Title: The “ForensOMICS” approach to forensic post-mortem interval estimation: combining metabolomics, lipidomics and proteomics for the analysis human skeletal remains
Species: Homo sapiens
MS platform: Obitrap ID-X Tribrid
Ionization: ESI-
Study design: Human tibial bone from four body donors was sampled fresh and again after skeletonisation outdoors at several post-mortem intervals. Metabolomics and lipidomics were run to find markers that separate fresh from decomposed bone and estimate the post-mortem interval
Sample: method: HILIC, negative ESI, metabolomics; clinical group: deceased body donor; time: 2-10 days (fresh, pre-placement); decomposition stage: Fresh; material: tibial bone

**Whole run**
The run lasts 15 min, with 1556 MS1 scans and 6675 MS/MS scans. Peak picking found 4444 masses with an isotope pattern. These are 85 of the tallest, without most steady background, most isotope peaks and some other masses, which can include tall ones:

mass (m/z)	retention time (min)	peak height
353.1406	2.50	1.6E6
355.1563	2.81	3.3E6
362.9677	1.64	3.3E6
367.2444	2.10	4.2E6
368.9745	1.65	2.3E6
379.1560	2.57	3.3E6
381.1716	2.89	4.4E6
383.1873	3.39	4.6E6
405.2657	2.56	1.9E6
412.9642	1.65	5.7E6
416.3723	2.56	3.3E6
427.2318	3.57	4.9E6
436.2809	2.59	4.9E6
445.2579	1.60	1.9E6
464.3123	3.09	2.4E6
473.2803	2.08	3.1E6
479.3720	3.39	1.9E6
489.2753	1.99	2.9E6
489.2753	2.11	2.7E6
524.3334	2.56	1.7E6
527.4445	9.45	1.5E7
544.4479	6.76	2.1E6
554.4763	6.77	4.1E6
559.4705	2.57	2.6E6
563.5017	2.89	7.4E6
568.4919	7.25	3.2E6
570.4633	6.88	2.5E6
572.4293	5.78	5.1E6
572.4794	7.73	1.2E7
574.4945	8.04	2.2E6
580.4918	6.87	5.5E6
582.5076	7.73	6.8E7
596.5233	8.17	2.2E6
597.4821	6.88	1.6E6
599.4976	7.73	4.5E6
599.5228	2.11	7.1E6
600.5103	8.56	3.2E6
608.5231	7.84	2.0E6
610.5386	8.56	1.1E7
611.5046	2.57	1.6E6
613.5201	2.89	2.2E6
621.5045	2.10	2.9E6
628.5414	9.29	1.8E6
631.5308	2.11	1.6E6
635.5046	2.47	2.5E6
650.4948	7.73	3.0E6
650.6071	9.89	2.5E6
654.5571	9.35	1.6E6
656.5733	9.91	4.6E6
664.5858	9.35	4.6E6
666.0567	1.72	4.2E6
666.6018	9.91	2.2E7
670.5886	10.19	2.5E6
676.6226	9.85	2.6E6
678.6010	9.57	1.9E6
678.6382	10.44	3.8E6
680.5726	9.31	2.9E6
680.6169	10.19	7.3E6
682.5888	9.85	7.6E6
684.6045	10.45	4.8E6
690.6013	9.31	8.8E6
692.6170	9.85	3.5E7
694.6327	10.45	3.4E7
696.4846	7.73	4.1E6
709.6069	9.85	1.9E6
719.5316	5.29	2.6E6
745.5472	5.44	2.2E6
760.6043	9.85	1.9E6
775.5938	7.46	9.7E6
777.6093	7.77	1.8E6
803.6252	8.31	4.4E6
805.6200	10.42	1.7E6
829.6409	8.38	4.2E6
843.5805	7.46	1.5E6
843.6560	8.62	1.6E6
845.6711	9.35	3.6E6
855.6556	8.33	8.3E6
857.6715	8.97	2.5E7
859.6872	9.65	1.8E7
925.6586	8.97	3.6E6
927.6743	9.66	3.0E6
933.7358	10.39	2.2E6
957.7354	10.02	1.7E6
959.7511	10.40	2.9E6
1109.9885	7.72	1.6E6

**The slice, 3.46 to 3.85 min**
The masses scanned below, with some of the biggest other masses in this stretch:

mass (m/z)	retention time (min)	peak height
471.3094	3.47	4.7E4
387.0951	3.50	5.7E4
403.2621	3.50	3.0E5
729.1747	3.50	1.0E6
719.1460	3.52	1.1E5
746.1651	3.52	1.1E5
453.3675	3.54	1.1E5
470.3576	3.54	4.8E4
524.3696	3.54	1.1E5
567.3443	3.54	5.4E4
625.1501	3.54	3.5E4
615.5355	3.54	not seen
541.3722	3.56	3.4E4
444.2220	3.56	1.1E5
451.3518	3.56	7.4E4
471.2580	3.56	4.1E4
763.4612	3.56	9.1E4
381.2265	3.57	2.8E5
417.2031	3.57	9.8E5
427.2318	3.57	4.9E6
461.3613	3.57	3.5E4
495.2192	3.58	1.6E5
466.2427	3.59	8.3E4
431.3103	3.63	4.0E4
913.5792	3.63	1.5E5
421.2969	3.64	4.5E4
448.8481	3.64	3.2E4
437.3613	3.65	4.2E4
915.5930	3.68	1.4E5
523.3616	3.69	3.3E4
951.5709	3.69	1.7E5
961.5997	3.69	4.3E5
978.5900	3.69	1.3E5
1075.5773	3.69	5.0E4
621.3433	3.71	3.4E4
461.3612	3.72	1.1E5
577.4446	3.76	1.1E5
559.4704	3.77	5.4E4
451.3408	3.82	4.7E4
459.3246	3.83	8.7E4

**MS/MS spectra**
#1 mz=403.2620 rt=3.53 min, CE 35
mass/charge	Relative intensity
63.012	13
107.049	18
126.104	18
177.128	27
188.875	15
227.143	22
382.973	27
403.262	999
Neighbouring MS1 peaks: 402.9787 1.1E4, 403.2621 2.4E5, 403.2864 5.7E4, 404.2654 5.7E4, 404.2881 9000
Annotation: Likely formula C28H36O2 ([M-H]-, ion C28H35O2-). This scan alone may not settle the call.
Peaks:
107.049: C7H7O-
177.128: C12H17O-
227.143: C16H19O-
403.262: C28H35O2- (precursor)

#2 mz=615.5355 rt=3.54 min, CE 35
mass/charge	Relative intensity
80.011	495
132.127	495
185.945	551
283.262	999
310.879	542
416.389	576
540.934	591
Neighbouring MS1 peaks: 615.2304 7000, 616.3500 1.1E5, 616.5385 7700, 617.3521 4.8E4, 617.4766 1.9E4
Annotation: Best ion formula, uncertain: C40H71O4-. This scan alone may not settle the call. Some main peaks are unassigned, so the spectrum may be mixed.

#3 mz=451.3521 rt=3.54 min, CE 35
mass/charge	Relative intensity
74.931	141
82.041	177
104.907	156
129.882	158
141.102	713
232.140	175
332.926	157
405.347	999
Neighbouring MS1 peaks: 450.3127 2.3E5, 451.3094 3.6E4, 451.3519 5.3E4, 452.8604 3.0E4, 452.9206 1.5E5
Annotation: Neutral losses: CH2O2 to 405.347. Formula candidates: C26H47N2O4- 0.81. If C26H47N2O4-: fragments: 405.347 C25H45N2O2-, 141.102 C7H13N2O-.

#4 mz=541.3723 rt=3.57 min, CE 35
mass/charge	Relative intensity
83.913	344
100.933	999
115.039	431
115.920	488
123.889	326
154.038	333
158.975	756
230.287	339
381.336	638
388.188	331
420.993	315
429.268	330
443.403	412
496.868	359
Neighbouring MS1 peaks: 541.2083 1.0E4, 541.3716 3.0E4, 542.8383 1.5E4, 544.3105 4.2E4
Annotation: Ion formula C30H53O8-; adduct and structure open. This scan alone may not settle the call. Some main peaks are unassigned, so the spectrum may be mixed.

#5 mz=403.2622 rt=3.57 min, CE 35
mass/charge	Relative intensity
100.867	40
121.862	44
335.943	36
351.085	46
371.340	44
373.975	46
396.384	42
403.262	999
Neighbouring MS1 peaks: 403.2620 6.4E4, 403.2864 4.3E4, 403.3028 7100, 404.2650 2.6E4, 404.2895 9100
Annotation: Ion formula C28H35O2-; adduct and structure open. This scan alone may not settle the call.

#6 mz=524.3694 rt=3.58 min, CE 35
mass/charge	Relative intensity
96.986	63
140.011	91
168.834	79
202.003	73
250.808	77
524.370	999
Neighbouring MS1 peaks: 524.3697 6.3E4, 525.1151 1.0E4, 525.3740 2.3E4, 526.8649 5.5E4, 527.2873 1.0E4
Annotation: Best ion formula, uncertain: C30H51O7-. The selected precursor is its M+1 isotope peak.

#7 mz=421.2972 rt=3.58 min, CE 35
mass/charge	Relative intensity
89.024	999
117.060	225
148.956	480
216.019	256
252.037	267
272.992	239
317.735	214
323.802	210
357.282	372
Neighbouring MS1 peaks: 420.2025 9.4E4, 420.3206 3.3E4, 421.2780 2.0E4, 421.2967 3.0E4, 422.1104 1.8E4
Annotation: Neutral losses: CH2O2 + H2O to 357.282. Formula candidates: C22H45O5S- 0.29. The spectrum may be mixed.

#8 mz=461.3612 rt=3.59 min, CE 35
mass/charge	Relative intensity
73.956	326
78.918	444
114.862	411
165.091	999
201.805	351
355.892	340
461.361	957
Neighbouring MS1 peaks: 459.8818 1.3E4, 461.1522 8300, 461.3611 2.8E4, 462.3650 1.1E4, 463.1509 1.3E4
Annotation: Best ion formula, uncertain: C29H49O4-. This ion alone may not settle the call.

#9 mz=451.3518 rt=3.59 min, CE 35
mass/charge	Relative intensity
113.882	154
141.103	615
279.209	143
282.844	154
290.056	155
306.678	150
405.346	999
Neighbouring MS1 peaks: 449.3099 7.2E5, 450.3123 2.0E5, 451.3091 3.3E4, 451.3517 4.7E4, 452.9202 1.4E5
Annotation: Neutral losses: CH2O2 to 405.346. Formula candidates: C26H47N2O4- 0.76. If C26H47N2O4-: assigned ions: 405.346 C25H45N2O2-, 279.209 C16H27N2O2-, 141.103 C7H13N2O-.

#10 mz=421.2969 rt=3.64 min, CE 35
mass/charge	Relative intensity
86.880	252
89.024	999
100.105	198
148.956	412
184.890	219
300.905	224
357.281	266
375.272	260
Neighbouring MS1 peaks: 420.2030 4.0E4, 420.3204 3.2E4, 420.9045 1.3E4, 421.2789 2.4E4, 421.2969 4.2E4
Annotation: Formula candidates: C22H45O5S- 0.08. The spectrum may be mixed.

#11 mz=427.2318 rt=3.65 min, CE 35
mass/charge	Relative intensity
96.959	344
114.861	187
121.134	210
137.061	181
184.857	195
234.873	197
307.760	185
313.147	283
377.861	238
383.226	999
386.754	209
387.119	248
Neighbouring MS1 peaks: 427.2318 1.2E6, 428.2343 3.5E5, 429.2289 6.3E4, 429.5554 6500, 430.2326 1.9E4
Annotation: Best ion formula, uncertain: C22H35O8-. This scan alone may not settle the call. Some main peaks are unassigned, so the spectrum may be mixed.

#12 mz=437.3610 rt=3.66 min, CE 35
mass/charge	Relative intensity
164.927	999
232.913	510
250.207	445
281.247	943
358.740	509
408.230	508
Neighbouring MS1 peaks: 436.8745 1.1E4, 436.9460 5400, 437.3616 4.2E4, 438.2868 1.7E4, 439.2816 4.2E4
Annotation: Best ion formula, uncertain: C27H49O4-. This scan alone may not settle the call. Some main peaks are unassigned, so the spectrum may be mixed.

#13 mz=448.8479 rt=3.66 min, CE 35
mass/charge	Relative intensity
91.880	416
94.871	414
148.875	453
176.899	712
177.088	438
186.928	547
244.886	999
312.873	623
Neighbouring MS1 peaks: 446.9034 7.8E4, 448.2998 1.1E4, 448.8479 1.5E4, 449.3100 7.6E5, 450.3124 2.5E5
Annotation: Likely inorganic or metal-containing ion. The spectrum may be mixed.

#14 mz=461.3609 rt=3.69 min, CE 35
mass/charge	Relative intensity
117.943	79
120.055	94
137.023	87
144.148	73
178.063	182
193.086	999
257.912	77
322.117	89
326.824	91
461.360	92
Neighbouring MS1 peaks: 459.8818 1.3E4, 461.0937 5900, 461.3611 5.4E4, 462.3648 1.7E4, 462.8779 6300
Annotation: Formula candidates: C29H49O4- 0.35; C24H49N2O6- 0.10.

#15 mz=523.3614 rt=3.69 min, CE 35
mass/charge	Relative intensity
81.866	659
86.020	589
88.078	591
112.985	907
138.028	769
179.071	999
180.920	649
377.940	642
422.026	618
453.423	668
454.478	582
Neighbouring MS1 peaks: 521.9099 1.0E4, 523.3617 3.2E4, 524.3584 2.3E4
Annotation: Best ion formula, uncertain: C30H51O7-. This scan alone may not settle the call. Some main peaks are unassigned, so the spectrum may be mixed.

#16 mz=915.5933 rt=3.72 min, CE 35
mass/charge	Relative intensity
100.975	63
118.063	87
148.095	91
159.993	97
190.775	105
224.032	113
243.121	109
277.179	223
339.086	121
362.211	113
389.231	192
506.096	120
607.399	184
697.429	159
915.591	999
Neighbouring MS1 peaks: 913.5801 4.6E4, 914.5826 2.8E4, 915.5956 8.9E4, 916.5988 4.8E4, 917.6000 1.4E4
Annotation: [M-H]- of C56H84O10; best candidate, uncertain: CC(C)(C)c1cc(CCC(=O)OCC(CO)(COC(=O)CCc2cc(C(C)(C)C)c(O)c(C(C)(C)C)c2)COC(=O)CCc2cc(C(C)(C)C)c(O)c(C(C)(C)C)c2)cc(C(C)(C)C)c1O. This ion alone may not settle the call.
Peaks:
243.121: C12H19O5-
277.179: C17H25O3-
339.086: C19H15O6-
389.231: C23H33O5-
607.399: C38H55O6-
697.429: C41H61O9-
915.591: C56H83O10- (precursor)

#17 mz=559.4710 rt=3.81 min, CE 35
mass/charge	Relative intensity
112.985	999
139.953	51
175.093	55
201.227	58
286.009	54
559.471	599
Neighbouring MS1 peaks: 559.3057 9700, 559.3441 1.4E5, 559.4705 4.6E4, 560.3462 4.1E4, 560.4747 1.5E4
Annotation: Ion formula C36H63O4-; adduct and structure open. This scan alone may not settle the call. Some main peaks are unassigned, so the spectrum may be mixed. The spectrum may be mixed.

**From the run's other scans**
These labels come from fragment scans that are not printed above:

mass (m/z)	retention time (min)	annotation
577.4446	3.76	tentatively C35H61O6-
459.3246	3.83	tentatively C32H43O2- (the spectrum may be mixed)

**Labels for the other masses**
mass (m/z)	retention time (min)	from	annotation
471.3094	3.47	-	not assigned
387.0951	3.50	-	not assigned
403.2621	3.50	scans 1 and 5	probably C28H36O2 [M-H]-
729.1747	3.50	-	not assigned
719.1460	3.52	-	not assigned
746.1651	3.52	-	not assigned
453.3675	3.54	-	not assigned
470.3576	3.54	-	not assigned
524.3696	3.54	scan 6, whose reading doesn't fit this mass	not assigned
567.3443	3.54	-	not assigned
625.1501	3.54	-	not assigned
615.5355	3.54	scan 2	tentatively C40H71O4- (the spectrum may be mixed) (not in the survey scan, so doubtful)
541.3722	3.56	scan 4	probably C30H53O8- (the spectrum may be mixed)
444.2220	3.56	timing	probably [M+NO3]- of the molecule that gives 427.2318 (tentatively C21H34O6)
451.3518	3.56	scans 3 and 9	not assigned
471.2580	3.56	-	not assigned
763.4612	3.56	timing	probably [2M-H]- of the molecule that gives 427.2318 (tentatively C21H34O6)
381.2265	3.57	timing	probably [M-H]- of the molecule that gives 427.2318 (tentatively C21H34O6)
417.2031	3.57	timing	probably [M+Cl]- of the molecule that gives 427.2318 (tentatively C21H34O6)
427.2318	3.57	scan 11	tentatively C22H35O8- (the spectrum may be mixed), which with 381.2265, 417.2031, 444.2220, 495.2192 and 763.4612 fits [M+HCOO]- of C21H34O6
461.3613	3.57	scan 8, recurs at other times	tentatively C29H49O4- (perhaps background, or a peak's tail)
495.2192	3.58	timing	probably [M+HCOO+HCOONa]- of the molecule that gives 427.2318 (tentatively C21H34O6)
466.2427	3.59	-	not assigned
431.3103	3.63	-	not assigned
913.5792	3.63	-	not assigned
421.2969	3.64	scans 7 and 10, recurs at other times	not assigned (perhaps background, or a peak's tail)
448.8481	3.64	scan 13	probably an inorganic or metal-containing ion
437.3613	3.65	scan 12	tentatively C27H49O4- (the spectrum may be mixed)
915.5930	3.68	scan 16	tentatively CC(C)(C)c1cc(CCC(=O)OCC(CO)(COC(=O)CCc2cc(C(C)(C)C)c(O)c(C(C)(C)C)c2)COC(=O)CCc2cc(C(C)(C)C)c(O)c(C(C)(C)C)c2)cc(C(C)(C)C)c1O, C56H84O10 [M-H]-, usually a lab contaminant
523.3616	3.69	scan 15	tentatively C30H51O7- (the spectrum may be mixed)
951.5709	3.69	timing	probably [M+Cl]- of the molecule that gives 915.5930 (C56H84O10), usually a lab contaminant
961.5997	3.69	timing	probably [M+HCOO]- of the molecule that gives 915.5930 (C56H84O10), usually a lab contaminant
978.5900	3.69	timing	probably [M+NO3]- of the molecule that gives 915.5930 (C56H84O10), usually a lab contaminant
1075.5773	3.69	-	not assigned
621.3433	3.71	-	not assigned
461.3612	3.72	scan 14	not assigned
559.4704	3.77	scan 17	probably C36H63O4- (the spectrum may be mixed)
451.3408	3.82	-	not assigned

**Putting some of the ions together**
- At 3.57 min, 6 masses probably come from one molecule, C21H34O6: 427.2318 [M+HCOO]-, 381.2265 [M-H]-, 417.2031 [M+Cl]-, 444.2220 [M+NO3]-, 495.2192 [M+HCOO+HCOONa]- and 763.4612 [2M-H]-.
- At 3.68 min, 4 masses probably come from one molecule, tentatively CC(C)(C)c1cc(CCC(=O)OCC(CO)(COC(=O)CCc2cc(C(C)(C)C)c(O)c(C(C)(C)C)c2)COC(=O)CCc2cc(C(C)(C)C)c(O)c(C(C)(C)C)c2)cc(C(C)(C)C)c1O (C56H84O10), usually a lab contaminant: 915.5930 [M-H]-, 961.5997 [M+HCOO]-, 951.5709 [M+Cl]- and 978.5900 [M+NO3]-.